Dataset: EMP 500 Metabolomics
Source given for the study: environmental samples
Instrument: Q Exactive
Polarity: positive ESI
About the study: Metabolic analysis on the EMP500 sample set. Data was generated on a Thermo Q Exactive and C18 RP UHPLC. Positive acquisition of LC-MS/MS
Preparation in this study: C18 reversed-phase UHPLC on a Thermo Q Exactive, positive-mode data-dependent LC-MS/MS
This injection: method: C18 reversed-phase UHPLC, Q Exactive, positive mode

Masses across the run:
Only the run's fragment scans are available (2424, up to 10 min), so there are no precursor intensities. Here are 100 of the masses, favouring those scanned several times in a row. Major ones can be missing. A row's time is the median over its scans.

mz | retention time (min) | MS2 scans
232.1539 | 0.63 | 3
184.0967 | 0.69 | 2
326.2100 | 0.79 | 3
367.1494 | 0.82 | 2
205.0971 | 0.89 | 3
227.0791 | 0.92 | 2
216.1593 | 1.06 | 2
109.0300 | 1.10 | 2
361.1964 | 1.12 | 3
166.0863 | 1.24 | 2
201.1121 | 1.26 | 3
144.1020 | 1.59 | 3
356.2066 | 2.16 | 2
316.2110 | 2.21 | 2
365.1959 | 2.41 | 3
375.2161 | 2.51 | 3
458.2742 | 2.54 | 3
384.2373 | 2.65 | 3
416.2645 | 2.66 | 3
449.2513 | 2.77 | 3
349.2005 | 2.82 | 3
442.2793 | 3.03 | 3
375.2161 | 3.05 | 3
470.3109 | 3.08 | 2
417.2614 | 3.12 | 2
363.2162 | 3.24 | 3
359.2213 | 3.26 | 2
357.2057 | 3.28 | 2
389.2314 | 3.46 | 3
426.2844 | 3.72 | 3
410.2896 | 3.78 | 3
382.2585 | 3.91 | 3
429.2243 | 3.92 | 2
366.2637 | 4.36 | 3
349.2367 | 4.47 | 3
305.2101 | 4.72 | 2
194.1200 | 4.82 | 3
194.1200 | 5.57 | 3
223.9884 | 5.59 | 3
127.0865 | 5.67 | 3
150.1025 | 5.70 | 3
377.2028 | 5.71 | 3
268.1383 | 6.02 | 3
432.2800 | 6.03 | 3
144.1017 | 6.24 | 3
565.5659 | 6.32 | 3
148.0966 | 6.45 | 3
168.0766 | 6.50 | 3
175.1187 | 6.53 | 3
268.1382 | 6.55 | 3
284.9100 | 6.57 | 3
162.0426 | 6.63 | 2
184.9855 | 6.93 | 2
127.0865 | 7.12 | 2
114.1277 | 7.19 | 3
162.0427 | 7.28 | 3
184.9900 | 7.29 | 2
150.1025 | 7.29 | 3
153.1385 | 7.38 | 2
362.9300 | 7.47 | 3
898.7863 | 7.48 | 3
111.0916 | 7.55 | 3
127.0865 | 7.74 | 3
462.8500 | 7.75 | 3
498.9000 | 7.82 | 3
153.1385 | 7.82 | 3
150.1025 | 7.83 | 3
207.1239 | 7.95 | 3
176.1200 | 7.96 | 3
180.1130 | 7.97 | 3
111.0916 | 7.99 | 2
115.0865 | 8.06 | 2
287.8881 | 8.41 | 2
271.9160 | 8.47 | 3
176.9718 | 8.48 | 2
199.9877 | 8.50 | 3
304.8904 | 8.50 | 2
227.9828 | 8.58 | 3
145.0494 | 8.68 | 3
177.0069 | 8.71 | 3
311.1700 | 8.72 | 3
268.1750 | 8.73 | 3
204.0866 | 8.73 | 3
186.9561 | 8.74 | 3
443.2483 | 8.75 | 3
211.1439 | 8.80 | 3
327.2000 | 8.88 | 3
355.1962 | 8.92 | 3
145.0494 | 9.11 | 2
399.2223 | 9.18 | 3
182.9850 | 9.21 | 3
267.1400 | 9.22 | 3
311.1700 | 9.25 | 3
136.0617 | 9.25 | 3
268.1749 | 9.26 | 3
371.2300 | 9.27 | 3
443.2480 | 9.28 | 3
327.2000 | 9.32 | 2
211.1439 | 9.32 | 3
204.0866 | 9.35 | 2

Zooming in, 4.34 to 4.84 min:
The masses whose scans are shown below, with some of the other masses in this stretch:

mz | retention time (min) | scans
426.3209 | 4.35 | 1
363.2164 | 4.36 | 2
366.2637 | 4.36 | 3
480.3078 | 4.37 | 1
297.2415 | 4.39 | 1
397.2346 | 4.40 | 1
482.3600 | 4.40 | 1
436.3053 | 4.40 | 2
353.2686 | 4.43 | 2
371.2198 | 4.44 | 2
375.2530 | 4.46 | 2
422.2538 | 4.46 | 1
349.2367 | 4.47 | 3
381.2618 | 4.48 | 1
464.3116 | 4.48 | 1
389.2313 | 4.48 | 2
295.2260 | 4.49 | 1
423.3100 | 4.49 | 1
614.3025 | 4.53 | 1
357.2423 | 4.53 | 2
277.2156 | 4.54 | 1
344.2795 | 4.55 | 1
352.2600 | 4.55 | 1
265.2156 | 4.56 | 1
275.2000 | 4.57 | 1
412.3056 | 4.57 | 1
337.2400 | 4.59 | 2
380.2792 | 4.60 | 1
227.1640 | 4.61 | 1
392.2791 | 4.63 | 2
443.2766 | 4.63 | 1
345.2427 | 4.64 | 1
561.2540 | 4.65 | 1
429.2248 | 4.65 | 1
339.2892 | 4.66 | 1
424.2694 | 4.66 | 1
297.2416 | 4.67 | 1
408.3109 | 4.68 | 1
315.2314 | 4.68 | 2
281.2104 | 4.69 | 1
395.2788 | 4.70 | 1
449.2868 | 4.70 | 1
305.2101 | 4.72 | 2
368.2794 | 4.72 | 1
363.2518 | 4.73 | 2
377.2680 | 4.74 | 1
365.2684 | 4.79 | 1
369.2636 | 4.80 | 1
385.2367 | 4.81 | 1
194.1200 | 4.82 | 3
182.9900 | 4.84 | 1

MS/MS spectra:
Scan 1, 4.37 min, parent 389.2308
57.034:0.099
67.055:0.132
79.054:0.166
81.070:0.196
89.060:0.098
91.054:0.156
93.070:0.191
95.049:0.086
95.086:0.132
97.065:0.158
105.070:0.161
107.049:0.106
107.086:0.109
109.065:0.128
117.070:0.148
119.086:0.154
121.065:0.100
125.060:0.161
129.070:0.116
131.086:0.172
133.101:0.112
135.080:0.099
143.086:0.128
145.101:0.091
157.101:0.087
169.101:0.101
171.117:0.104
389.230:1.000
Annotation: Ion formula probably C21H34NaO5+. A better scan would help confirm this. Estimated probability 0.76.
Peak assignments:
m/z 389.230 C21H34NaO5+ (precursor)
m/z 171.117 C13H15+
m/z 169.101 C13H13+
m/z 157.101 C12H13+
m/z 145.101 C11H13+
m/z 143.086 C11H11+
m/z 135.080 C9H11O+
m/z 133.101 C10H13+
m/z 131.086 C10H11+
m/z 129.070 C10H9+
m/z 125.060 C7H9O2+
m/z 121.065 C8H9O+
m/z 119.086 C9H11+
m/z 117.070 C9H9+
m/z 109.065 C7H9O+
m/z 107.086 C8H11+
m/z 107.049 C7H7O+
m/z 105.070 C8H9+
m/z 97.065 C6H9O+
m/z 95.086 C7H11+
m/z 95.049 C6H7O+
m/z 93.070 C7H9+
m/z 91.054 C7H7+
m/z 81.070 C6H9+
m/z 79.054 C6H7+
m/z 67.055 C5H7+
m/z 57.034 C3H5O+

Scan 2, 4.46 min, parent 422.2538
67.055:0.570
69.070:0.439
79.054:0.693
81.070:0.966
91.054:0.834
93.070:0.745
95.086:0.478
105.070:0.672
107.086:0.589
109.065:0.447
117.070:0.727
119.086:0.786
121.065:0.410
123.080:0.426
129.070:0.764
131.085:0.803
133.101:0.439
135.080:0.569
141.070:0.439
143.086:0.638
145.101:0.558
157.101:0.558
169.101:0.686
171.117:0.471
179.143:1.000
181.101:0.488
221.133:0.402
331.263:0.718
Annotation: Ion C23H36NO6+, likely [M+NH4]+ of C23H32O6; structure open. Estimated probability 0.76.
Peak assignments:
m/z 331.263 C22H35O2+ loss of CHNO4
m/z 221.133 C17H17+
m/z 181.101 C14H13+
m/z 179.143 C12H19O+
m/z 171.117 C13H15+
m/z 169.101 C13H13+
m/z 157.101 C12H13+
m/z 145.101 C11H13+
m/z 143.086 C11H11+
m/z 141.070 C11H9+
m/z 135.080 C9H11O+
m/z 133.101 C10H13+
m/z 131.085 C10H11+
m/z 129.070 C10H9+
m/z 123.080 C8H11O+
m/z 121.065 C8H9O+
m/z 119.086 C9H11+
m/z 117.070 C9H9+
m/z 109.065 C7H9O+
m/z 107.086 C8H11+
m/z 105.070 C8H9+
m/z 95.086 C7H11+
m/z 93.070 C7H9+
m/z 91.054 C7H7+
m/z 81.070 C6H9+
m/z 79.054 C6H7+
m/z 69.070 C5H9+
m/z 67.055 C5H7+

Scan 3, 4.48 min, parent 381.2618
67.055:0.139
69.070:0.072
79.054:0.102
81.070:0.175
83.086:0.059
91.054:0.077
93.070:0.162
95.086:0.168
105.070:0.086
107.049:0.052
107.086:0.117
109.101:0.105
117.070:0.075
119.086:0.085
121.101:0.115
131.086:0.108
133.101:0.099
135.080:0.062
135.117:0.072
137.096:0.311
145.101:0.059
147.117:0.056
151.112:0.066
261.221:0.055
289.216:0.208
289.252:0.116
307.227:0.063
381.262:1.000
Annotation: Ion formula probably C22H37O5+. Estimated probability 0.87.
Peak assignments:
m/z 381.262 C22H37O5+ (precursor)
m/z 307.227 C19H31O3+ loss of C3H6O2
m/z 289.252 C20H33O+ loss of C2H4O4
m/z 289.216 C19H29O2+ loss of C3H8O3
m/z 261.221 C18H29O+
m/z 151.112 C10H15O+
m/z 147.117 C11H15+
m/z 145.101 C11H13+
m/z 137.096 C9H13O+
m/z 135.117 C10H15+
m/z 135.080 C9H11O+
m/z 133.101 C10H13+
m/z 131.086 C10H11+
m/z 121.101 C9H13+
m/z 119.086 C9H11+
m/z 117.070 C9H9+
m/z 109.101 C8H13+
m/z 107.086 C8H11+
m/z 107.049 C7H7O+
m/z 105.070 C8H9+
m/z 95.086 C7H11+
m/z 93.070 C7H9+
m/z 91.054 C7H7+
m/z 83.086 C6H11+
m/z 81.070 C6H9+
m/z 79.054 C6H7+
m/z 69.070 C5H9+
m/z 67.055 C5H7+

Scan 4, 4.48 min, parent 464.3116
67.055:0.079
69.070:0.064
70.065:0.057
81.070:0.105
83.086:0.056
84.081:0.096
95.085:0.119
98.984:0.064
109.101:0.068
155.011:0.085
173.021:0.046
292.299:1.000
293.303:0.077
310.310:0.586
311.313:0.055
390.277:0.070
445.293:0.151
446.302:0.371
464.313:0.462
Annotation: Ion C23H47NO6P+, likely [M+H]+ of C23H46NO6P; structure open. Estimated probability 0.97. Likely class: Glycerophospholipids.
Possible structures for C23H46NO6P [M+H]+ (probability):
CCCCCC=CCC=CCCCCCCCCNCCOP(=O)(O)OCC(O)CO (in silico) (0.13)
not listed (0.87)
Peak assignments:
m/z 464.313 C23H47NO6P+ (precursor)
m/z 446.302 C23H45NO5P+ loss of H2O
m/z 390.277 C20H41NO4P+ loss of C3H6O2
m/z 310.310 C20H40NO+
m/z 292.299 C20H38N+
m/z 173.021 C3H10O6P+
m/z 155.011 C3H8O5P+
m/z 109.101 C8H13+
m/z 98.984 H4O4P+
m/z 95.085 C7H11+
m/z 84.081 C5H10N+
m/z 83.086 C6H11+
m/z 81.070 C6H9+
m/z 70.065 C4H8N+
m/z 69.070 C5H9+
m/z 67.055 C5H7+

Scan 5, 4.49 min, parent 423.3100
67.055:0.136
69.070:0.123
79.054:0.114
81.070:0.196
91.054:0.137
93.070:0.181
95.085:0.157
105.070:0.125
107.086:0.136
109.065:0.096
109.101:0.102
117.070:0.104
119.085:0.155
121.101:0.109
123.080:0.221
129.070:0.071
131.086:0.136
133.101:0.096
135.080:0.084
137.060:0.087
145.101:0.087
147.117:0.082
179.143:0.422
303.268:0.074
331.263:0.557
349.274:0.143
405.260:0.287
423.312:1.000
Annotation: Ion C25H43O5+, likely [M+H]+ of C25H42O5; structure open. Estimated probability 0.80.
Possible structures for C25H42O5 [M+H]+ (probability):
CCCCCc1oc(C=CCCCCCCCCC(=O)OCC(O)CO)c(C)c1C (in silico) (0.16)
not listed (0.84)
Peak assignments:
m/z 423.312 C25H43O5+ (precursor)
m/z 349.274 C22H37O3+ loss of C3H6O2
m/z 331.263 C22H35O2+ loss of C3H8O3
m/z 303.268 C21H35O+
m/z 179.143 C12H19O+
m/z 147.117 C11H15+
m/z 145.101 C11H13+
m/z 137.060 C8H9O2+
m/z 135.080 C9H11O+
m/z 133.101 C10H13+
m/z 131.086 C10H11+
m/z 129.070 C10H9+
m/z 123.080 C8H11O+
m/z 121.101 C9H13+
m/z 119.085 C9H11+
m/z 117.070 C9H9+
m/z 109.101 C8H13+
m/z 109.065 C7H9O+
m/z 107.086 C8H11+
m/z 105.070 C8H9+
m/z 95.085 C7H11+
m/z 93.070 C7H9+
m/z 91.054 C7H7+
m/z 81.070 C6H9+
m/z 79.054 C6H7+
m/z 69.070 C5H9+
m/z 67.055 C5H7+

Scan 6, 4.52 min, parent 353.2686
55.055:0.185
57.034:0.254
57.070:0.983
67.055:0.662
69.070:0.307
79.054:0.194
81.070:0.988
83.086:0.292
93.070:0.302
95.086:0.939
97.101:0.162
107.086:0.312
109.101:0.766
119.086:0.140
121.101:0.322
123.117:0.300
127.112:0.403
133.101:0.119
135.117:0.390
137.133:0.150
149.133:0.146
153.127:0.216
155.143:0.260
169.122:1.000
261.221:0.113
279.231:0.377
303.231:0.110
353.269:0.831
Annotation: The ion is C21H37O4+. Estimated probability 1.00.
Peak assignments:
m/z 353.269 C21H37O4+ (precursor)
m/z 303.231 C20H31O2+
m/z 279.231 C18H31O2+ loss of C3H6O2
m/z 261.221 C18H29O+ loss of C3H8O3
m/z 169.122 C10H17O2+
m/z 155.143 C10H19O+
m/z 153.127 C10H17O+
m/z 149.133 C11H17+
m/z 137.133 C10H17+
m/z 135.117 C10H15+
m/z 133.101 C10H13+
m/z 127.112 C8H15O+
m/z 123.117 C9H15+
m/z 121.101 C9H13+
m/z 119.086 C9H11+
m/z 109.101 C8H13+
m/z 107.086 C8H11+
m/z 97.101 C7H13+
m/z 95.086 C7H11+
m/z 93.070 C7H9+
m/z 83.086 C6H11+
m/z 81.070 C6H9+
m/z 79.054 C6H7+
m/z 69.070 C5H9+
m/z 67.055 C5H7+
m/z 57.070 C4H9+
m/z 57.034 C3H5O+
m/z 55.055 C4H7+

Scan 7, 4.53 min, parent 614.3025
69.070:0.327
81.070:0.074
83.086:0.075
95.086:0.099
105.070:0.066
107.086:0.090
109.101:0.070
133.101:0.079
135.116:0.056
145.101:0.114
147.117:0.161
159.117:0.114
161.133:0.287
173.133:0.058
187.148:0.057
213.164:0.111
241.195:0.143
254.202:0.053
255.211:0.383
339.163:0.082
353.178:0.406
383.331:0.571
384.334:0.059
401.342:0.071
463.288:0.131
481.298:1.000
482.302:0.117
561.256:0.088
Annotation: Ion C27H52NO10S2+, likely [M+NH4]+ of C27H48O10S2; structure open. Estimated probability 0.90. Likely class: Steroids and steroid derivatives.
Peak assignments:
m/z 561.256 C27H45O8S2+ loss of 2 H2O + NH3
m/z 481.298 C23H45O10+
m/z 463.288 C23H43O9+
m/z 255.211 C19H27+
m/z 241.195 C18H25+
m/z 213.164 C16H21+
m/z 187.148 C14H19+
m/z 173.133 C13H17+
m/z 161.133 C12H17+
m/z 159.117 C12H15+
m/z 147.117 C11H15+
m/z 145.101 C11H13+
m/z 135.116 C10H15+
m/z 133.101 C10H13+
m/z 109.101 C8H13+
m/z 107.086 C8H11+
m/z 105.070 C8H9+
m/z 95.086 C7H11+
m/z 83.086 C6H11+
m/z 81.070 C6H9+
m/z 69.070 C5H9+

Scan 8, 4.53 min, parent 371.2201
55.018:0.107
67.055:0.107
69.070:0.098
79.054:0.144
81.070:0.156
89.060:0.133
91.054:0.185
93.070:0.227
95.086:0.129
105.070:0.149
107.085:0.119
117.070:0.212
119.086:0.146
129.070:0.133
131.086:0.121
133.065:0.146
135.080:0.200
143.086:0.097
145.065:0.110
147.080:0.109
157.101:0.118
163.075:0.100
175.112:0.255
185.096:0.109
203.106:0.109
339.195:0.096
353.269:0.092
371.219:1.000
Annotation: Ion formula probably C21H32NaO4+. A better scan would help confirm this. Estimated probability 0.74.
Possible structures for C21H32O4 [M+Na]+ (probability):
[10]-Gingerdione, CCCCCCCCCC(=O)CC(=O)CCc1ccc(O)c(OC)c1 (0.08)
6-hydroxy-1-(4-hydroxy-3-methoxyphenyl)tetradec-4-en-3-one, CCCCCCCCC(O)C=CC(=O)CCc1ccc(O)c(OC)c1 (0.03)
not listed (0.89)
Peak assignments:
m/z 371.219 C21H32NaO4+ (precursor)
m/z 203.106 C13H15O2+
m/z 185.096 C13H13O+
m/z 175.112 C12H15O+
m/z 163.075 C10H11O2+
m/z 157.101 C12H13+
m/z 147.080 C10H11O+
m/z 145.065 C10H9O+
m/z 143.086 C11H11+
m/z 135.080 C9H11O+
m/z 133.065 C9H9O+
m/z 131.086 C10H11+
m/z 129.070 C10H9+
m/z 119.086 C9H11+
m/z 117.070 C9H9+
m/z 107.085 C8H11+
m/z 105.070 C8H9+
m/z 95.086 C7H11+
m/z 93.070 C7H9+
m/z 91.054 C7H7+
m/z 81.070 C6H9+
m/z 79.054 C6H7+
m/z 69.070 C5H9+
m/z 67.055 C5H7+
m/z 55.018 C3H3O+

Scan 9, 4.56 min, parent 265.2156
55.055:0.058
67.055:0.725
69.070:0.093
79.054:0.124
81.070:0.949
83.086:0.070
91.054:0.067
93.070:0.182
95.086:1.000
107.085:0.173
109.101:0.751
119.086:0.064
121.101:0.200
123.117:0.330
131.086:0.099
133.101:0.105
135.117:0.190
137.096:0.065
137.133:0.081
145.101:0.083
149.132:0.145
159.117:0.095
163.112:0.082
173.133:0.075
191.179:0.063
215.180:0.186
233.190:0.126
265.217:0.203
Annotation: The ion is C17H29O2+. Estimated probability 1.00.
Peak assignments:
m/z 265.217 C17H29O2+ (precursor)
m/z 233.190 C16H25O+ loss of CH4O
m/z 215.180 C16H23+
m/z 191.179 C14H23+ loss of C3H6O2
m/z 163.112 C11H15O+
m/z 149.132 C11H17+
m/z 145.101 C11H13+
m/z 137.133 C10H17+
m/z 137.096 C9H13O+
m/z 135.117 C10H15+
m/z 133.101 C10H13+
m/z 131.086 C10H11+
m/z 123.117 C9H15+
m/z 121.101 C9H13+
m/z 119.086 C9H11+
m/z 109.101 C8H13+
m/z 107.085 C8H11+
m/z 95.086 C7H11+
m/z 93.070 C7H9+
m/z 91.054 C7H7+
m/z 83.086 C6H11+
m/z 81.070 C6H9+
m/z 79.054 C6H7+
m/z 69.070 C5H9+
m/z 67.055 C5H7+
m/z 55.055 C4H7+

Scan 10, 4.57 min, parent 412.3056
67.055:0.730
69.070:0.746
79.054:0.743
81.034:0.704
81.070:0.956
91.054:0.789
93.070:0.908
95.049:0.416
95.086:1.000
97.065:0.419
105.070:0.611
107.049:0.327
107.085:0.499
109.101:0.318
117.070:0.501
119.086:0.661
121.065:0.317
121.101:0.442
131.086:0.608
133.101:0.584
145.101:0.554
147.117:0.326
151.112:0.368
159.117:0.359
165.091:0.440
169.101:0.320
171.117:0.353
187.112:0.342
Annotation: Ion C23H42NO5+, likely [M+NH4]+ of C23H38O5; structure open. Estimated probability 0.89.
Peak assignments:
m/z 187.112 C13H15O+
m/z 171.117 C13H15+
m/z 169.101 C13H13+
m/z 165.091 C10H13O2+
m/z 159.117 C12H15+
m/z 151.112 C10H15O+
m/z 147.117 C11H15+
m/z 145.101 C11H13+
m/z 133.101 C10H13+
m/z 131.086 C10H11+
m/z 121.101 C9H13+
m/z 121.065 C8H9O+
m/z 119.086 C9H11+
m/z 117.070 C9H9+
m/z 109.101 C8H13+
m/z 107.085 C8H11+
m/z 107.049 C7H7O+
m/z 105.070 C8H9+
m/z 97.065 C6H9O+
m/z 95.086 C7H11+
m/z 95.049 C6H7O+
m/z 93.070 C7H9+
m/z 91.054 C7H7+
m/z 81.070 C6H9+
m/z 81.034 C5H5O+
m/z 79.054 C6H7+
m/z 69.070 C5H9+
m/z 67.055 C5H7+

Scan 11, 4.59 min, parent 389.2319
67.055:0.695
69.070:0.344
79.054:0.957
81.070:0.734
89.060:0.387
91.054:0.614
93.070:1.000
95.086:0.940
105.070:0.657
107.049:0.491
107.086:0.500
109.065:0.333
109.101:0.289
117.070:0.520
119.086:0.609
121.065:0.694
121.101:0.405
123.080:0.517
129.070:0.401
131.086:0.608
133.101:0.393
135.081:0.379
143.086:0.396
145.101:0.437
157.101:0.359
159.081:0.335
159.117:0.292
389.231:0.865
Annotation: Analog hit: Bufalin | CC12CCC(O)CC1CCC1C2CCC2(C)C(c3ccc(=O)oc3)CCC12O | [M+H]+ | delta +1.9793 | +O -CH2. So [M+H]+ of C23H32O5. The formula is firmer than the structure.
Peak assignments:
m/z 389.231 C23H33O5+ (precursor)
m/z 159.117 C12H15+
m/z 159.081 C11H11O+
m/z 157.101 C12H13+
m/z 145.101 C11H13+
m/z 143.086 C11H11+
m/z 135.081 C9H11O+
m/z 133.101 C10H13+
m/z 131.086 C10H11+
m/z 129.070 C10H9+
m/z 123.080 C8H11O+
m/z 121.101 C9H13+
m/z 121.065 C8H9O+
m/z 119.086 C9H11+
m/z 117.070 C9H9+
m/z 109.101 C8H13+
m/z 109.065 C7H9O+
m/z 107.086 C8H11+
m/z 107.049 C7H7O+
m/z 105.070 C8H9+
m/z 95.086 C7H11+
m/z 93.070 C7H9+
m/z 91.054 C7H7+
m/z 81.070 C6H9+
m/z 79.054 C6H7+
m/z 69.070 C5H9+
m/z 67.055 C5H7+

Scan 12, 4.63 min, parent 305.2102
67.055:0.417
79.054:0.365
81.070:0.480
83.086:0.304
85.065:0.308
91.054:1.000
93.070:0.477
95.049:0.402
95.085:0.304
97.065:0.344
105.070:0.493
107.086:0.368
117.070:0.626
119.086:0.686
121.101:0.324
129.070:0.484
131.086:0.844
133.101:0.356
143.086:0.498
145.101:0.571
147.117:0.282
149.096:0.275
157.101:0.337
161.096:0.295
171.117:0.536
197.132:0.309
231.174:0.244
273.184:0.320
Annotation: The ion is C19H29O3+. Estimated probability 1.00.
Peak assignments:
m/z 273.184 C18H25O2+ loss of CH4O
m/z 231.174 C16H23O+ loss of C3H6O2
m/z 171.117 C13H15+
m/z 161.096 C11H13O+
m/z 157.101 C12H13+
m/z 149.096 C10H13O+
m/z 147.117 C11H15+
m/z 145.101 C11H13+
m/z 143.086 C11H11+
m/z 133.101 C10H13+
m/z 131.086 C10H11+
m/z 129.070 C10H9+
m/z 121.101 C9H13+
m/z 119.086 C9H11+
m/z 117.070 C9H9+
m/z 107.086 C8H11+
m/z 105.070 C8H9+
m/z 97.065 C6H9O+
m/z 95.085 C7H11+
m/z 95.049 C6H7O+
m/z 93.070 C7H9+
m/z 91.054 C7H7+
m/z 85.065 C5H9O+
m/z 83.086 C6H11+
m/z 81.070 C6H9+
m/z 79.054 C6H7+
m/z 67.055 C5H7+

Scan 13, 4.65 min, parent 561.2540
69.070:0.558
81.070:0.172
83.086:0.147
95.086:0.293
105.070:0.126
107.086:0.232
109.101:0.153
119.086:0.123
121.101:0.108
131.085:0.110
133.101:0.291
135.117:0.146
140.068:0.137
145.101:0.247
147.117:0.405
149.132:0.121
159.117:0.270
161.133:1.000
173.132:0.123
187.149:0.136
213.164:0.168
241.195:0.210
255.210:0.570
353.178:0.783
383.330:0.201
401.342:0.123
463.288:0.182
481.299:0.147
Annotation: Ion formula probably C27H45O8S2+. Estimated probability 0.74. Likely class: Steroids and steroid derivatives.
Peak assignments:
m/z 481.299 C27H45O5S+ loss of SO3
m/z 463.288 C27H43O4S+ loss of H2O4S
m/z 353.178 C19H29O4S+
m/z 255.210 C19H27+
m/z 241.195 C18H25+
m/z 213.164 C16H21+
m/z 187.149 C14H19+
m/z 173.132 C13H17+
m/z 161.133 C12H17+
m/z 159.117 C12H15+
m/z 149.132 C11H17+
m/z 147.117 C11H15+
m/z 145.101 C11H13+
m/z 135.117 C10H15+
m/z 133.101 C10H13+
m/z 131.085 C10H11+
m/z 121.101 C9H13+
m/z 119.086 C9H11+
m/z 109.101 C8H13+
m/z 107.086 C8H11+
m/z 105.070 C8H9+
m/z 95.086 C7H11+
m/z 83.086 C6H11+
m/z 81.070 C6H9+
m/z 69.070 C5H9+

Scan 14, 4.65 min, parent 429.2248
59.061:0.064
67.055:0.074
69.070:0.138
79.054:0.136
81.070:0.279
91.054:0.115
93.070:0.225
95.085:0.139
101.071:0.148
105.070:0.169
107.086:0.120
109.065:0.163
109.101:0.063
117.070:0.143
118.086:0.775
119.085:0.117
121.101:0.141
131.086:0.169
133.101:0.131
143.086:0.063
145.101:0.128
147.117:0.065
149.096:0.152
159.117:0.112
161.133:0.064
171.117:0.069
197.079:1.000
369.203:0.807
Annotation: Ion C23H34NaO6+, likely [M+Na]+ of C23H34O6; structure open. Another ion of the same compound would help confirm this. Estimated probability 0.84.
Peak assignments:
m/z 369.203 C21H30NaO4+ loss of C2H4O2
m/z 197.079 C8H14NaO4+
m/z 171.117 C13H15+
m/z 161.133 C12H17+
m/z 159.117 C12H15+
m/z 149.096 C10H13O+
m/z 147.117 C11H15+
m/z 145.101 C11H13+
m/z 143.086 C11H11+
m/z 133.101 C10H13+
m/z 131.086 C10H11+
m/z 121.101 C9H13+
m/z 119.085 C9H11+
m/z 117.070 C9H9+
m/z 109.101 C8H13+
m/z 109.065 C7H9O+
m/z 107.086 C8H11+
m/z 105.070 C8H9+
m/z 95.085 C7H11+
m/z 93.070 C7H9+
m/z 91.054 C7H7+
m/z 81.070 C6H9+
m/z 79.054 C6H7+
m/z 69.070 C5H9+
m/z 67.055 C5H7+

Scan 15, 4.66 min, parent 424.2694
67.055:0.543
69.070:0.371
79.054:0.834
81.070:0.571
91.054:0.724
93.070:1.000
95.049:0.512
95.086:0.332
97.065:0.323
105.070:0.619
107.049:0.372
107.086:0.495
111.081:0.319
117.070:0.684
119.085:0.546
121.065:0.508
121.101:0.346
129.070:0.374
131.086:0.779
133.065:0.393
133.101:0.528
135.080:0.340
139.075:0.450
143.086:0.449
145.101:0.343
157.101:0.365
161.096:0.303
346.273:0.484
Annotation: Comes out with scan 14, and the two masses fit one molecule, C23H34O6, as [M+Na]+ there and [M+NH4]+ here. That would make the ion C23H38NO6+.
Peak assignments:
m/z 346.273 C22H36NO2+ loss of CH2O4
m/z 161.096 C11H13O+
m/z 157.101 C12H13+
m/z 145.101 C11H13+
m/z 143.086 C11H11+
m/z 139.075 C8H11O2+
m/z 135.080 C9H11O+
m/z 133.101 C10H13+
m/z 133.065 C9H9O+
m/z 131.086 C10H11+
m/z 129.070 C10H9+
m/z 121.101 C9H13+
m/z 121.065 C8H9O+
m/z 119.085 C9H11+
m/z 117.070 C9H9+
m/z 111.081 C7H11O+
m/z 107.086 C8H11+
m/z 107.049 C7H7O+
m/z 105.070 C8H9+
m/z 97.065 C6H9O+
m/z 95.086 C7H11+
m/z 95.049 C6H7O+
m/z 93.070 C7H9+
m/z 91.054 C7H7+
m/z 81.070 C6H9+
m/z 79.054 C6H7+
m/z 69.070 C5H9+
m/z 67.055 C5H7+

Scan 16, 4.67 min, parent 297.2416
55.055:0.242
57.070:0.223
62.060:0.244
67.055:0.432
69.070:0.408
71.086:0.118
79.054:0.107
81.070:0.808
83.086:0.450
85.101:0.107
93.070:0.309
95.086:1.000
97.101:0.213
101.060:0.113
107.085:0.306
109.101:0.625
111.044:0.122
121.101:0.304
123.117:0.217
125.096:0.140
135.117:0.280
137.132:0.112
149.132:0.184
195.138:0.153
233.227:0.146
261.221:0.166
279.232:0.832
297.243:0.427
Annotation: The ion is C18H33O3+. Estimated probability 1.00.
Peak assignments:
m/z 297.243 C18H33O3+ (precursor)
m/z 279.232 C18H31O2+ loss of H2O
m/z 261.221 C18H29O+ loss of 2 H2O
m/z 233.227 C17H29+ loss of CH2O2 + H2O
m/z 195.138 C12H19O2+
m/z 149.132 C11H17+
m/z 137.132 C10H17+
m/z 135.117 C10H15+
m/z 125.096 C8H13O+
m/z 123.117 C9H15+
m/z 121.101 C9H13+
m/z 111.044 C6H7O2+
m/z 109.101 C8H13+
m/z 107.085 C8H11+
m/z 101.060 C5H9O2+
m/z 97.101 C7H13+
m/z 95.086 C7H11+
m/z 93.070 C7H9+
m/z 85.101 C6H13+
m/z 83.086 C6H11+
m/z 81.070 C6H9+
m/z 79.054 C6H7+
m/z 71.086 C5H11+
m/z 69.070 C5H9+
m/z 67.055 C5H7+
m/z 57.070 C4H9+
m/z 55.055 C4H7+

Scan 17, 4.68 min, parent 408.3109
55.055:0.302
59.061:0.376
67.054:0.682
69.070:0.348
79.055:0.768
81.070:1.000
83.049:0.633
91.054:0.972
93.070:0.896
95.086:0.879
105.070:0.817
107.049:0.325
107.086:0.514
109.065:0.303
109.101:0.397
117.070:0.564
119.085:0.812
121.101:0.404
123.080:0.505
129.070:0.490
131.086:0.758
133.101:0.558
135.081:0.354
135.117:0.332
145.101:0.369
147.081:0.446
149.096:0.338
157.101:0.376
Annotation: The ion is C24H42NO4+. Estimated probability 1.00.
Peak assignments:
m/z 157.101 C12H13+
m/z 149.096 C10H13O+
m/z 147.081 C10H11O+
m/z 145.101 C11H13+
m/z 135.117 C10H15+
m/z 135.081 C9H11O+
m/z 133.101 C10H13+
m/z 131.086 C10H11+
m/z 129.070 C10H9+
m/z 123.080 C8H11O+
m/z 121.101 C9H13+
m/z 119.085 C9H11+
m/z 117.070 C9H9+
m/z 109.101 C8H13+
m/z 109.065 C7H9O+
m/z 107.086 C8H11+
m/z 107.049 C7H7O+
m/z 105.070 C8H9+
m/z 95.086 C7H11+
m/z 93.070 C7H9+
m/z 91.054 C7H7+
m/z 83.049 C5H7O+
m/z 81.070 C6H9+
m/z 79.055 C6H7+
m/z 69.070 C5H9+
m/z 67.054 C5H7+
m/z 55.055 C4H7+

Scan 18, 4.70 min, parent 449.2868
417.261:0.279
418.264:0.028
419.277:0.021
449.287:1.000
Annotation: Ion formula probably C24H42NaO6+. Estimated probability 0.75.
Peak assignments:
m/z 449.287 C24H42NaO6+ (precursor)
m/z 419.277 C23H40NaO5+ loss of CH2O
m/z 417.261 C23H38NaO5+ loss of CH4O

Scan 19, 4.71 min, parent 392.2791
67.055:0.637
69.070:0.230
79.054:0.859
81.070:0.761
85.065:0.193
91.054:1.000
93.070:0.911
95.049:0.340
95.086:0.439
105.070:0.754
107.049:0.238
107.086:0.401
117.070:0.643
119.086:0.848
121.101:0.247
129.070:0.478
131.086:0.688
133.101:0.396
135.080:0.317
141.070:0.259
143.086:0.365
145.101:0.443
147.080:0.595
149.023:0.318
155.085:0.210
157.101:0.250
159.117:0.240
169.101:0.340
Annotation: Ion C23H38NO4+, likely [M+NH4]+ of C23H34O4; structure open. Estimated probability 0.96.
Peak assignments:
m/z 169.101 C13H13+
m/z 159.117 C12H15+
m/z 157.101 C12H13+
m/z 155.085 C12H11+
m/z 149.023 C8H5O3+
m/z 147.080 C10H11O+
m/z 145.101 C11H13+
m/z 143.086 C11H11+
m/z 141.070 C11H9+
m/z 135.080 C9H11O+
m/z 133.101 C10H13+
m/z 131.086 C10H11+
m/z 129.070 C10H9+
m/z 121.101 C9H13+
m/z 119.086 C9H11+
m/z 117.070 C9H9+
m/z 107.086 C8H11+
m/z 107.049 C7H7O+
m/z 105.070 C8H9+
m/z 95.086 C7H11+
m/z 95.049 C6H7O+
m/z 93.070 C7H9+
m/z 91.054 C7H7+
m/z 85.065 C5H9O+
m/z 81.070 C6H9+
m/z 79.054 C6H7+
m/z 69.070 C5H9+
m/z 67.055 C5H7+

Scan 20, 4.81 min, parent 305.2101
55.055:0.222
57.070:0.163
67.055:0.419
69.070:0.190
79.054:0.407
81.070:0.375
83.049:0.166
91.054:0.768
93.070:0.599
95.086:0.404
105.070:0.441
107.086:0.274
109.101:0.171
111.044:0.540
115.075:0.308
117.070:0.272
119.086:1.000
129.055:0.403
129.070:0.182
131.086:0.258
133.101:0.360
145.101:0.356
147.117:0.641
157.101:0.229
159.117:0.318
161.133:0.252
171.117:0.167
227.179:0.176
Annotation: The ion is C19H29O3+. May be an in-source fragment. Estimated probability 1.00.
Peak assignments:
m/z 227.179 C17H23+ loss of C2H6O3
m/z 171.117 C13H15+
m/z 161.133 C12H17+
m/z 159.117 C12H15+
m/z 157.101 C12H13+
m/z 147.117 C11H15+
m/z 145.101 C11H13+
m/z 133.101 C10H13+
m/z 131.086 C10H11+
m/z 129.070 C10H9+
m/z 129.055 C6H9O3+
m/z 119.086 C9H11+
m/z 117.070 C9H9+
m/z 115.075 C6H11O2+
m/z 111.044 C6H7O2+
m/z 109.101 C8H13+
m/z 107.086 C8H11+
m/z 105.070 C8H9+
m/z 95.086 C7H11+
m/z 93.070 C7H9+
m/z 91.054 C7H7+
m/z 83.049 C5H7O+
m/z 81.070 C6H9+
m/z 79.054 C6H7+
m/z 69.070 C5H9+
m/z 67.055 C5H7+
m/z 57.070 C4H9+
m/z 55.055 C4H7+

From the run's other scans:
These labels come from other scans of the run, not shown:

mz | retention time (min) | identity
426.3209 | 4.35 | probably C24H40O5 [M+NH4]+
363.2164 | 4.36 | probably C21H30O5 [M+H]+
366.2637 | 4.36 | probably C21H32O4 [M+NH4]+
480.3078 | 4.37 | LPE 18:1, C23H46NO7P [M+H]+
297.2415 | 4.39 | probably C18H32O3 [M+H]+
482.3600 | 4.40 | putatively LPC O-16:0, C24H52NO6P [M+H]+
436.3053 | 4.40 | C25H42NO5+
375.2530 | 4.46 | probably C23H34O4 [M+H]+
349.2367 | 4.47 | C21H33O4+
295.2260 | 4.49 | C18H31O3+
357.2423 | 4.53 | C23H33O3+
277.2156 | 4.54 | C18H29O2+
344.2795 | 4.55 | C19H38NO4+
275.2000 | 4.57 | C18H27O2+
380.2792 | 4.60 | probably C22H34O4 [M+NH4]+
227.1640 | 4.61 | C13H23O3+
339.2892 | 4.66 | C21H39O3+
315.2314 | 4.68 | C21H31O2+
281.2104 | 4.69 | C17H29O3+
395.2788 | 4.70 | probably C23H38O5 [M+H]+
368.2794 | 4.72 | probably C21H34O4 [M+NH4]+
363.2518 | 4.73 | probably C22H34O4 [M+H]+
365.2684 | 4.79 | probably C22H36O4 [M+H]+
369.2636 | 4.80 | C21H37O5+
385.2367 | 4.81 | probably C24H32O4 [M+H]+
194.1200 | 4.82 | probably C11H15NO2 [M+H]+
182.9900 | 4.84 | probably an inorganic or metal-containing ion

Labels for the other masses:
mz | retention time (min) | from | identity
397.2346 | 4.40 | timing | probably [M+Na]+ of the molecule that gives 375.2530 (C23H34O4)
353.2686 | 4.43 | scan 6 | C21H37O4+
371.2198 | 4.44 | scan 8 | tentatively C21H32NaO4+
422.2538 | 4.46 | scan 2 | probably C23H32O6 [M+NH4]+
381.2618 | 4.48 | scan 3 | tentatively C22H37O5+
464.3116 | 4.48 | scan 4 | probably C23H46NO6P [M+H]+
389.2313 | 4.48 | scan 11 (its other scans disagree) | probably C23H32O5 [M+H]+
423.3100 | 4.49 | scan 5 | probably C25H42O5 [M+H]+
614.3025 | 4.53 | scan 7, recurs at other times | probably C27H48O10S2 [M+NH4]+ (perhaps background, or a peak's tail)
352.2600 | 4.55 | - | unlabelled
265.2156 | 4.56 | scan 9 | C17H29O2+
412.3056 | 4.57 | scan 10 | probably C23H38O5 [M+NH4]+
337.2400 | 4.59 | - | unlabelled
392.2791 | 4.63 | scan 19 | probably C23H34O4 [M+NH4]+
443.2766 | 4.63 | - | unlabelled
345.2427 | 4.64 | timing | probably [M+H-H2O]+ of the molecule that gives 380.2792 (C22H34O4)
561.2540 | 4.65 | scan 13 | tentatively C27H45O8S2+
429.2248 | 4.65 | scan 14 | probably C23H34O6 [M+Na]+
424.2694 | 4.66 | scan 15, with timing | probably [M+NH4]+ of the molecule that gives 429.2248 (C23H34O6)
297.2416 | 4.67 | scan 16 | C18H33O3+
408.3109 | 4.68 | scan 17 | C24H42NO4+
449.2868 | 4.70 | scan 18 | tentatively C24H42NaO6+
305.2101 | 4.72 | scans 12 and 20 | C19H29O3+
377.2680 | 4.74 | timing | probably [M+H-H2O]+ of the molecule that gives 395.2788 (C23H38O5)

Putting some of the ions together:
- At 4.46 min, 2 masses probably come from one molecule, C23H34O4: 375.2530 [M+H]+ and 397.2346 [M+Na]+.
- At 4.60 min, 2 masses probably come from one molecule, C22H34O4: 380.2792 [M+NH4]+ and 345.2427 [M+H-H2O]+.
- At 4.65 min, 2 masses probably come from one molecule, C23H34O6: 429.2248 [M+Na]+ and 424.2694 [M+NH4]+.
- At 4.70 min, 2 masses probably come from one molecule, C23H38O5: 395.2788 [M+H]+ and 377.2680 [M+H-H2O]+.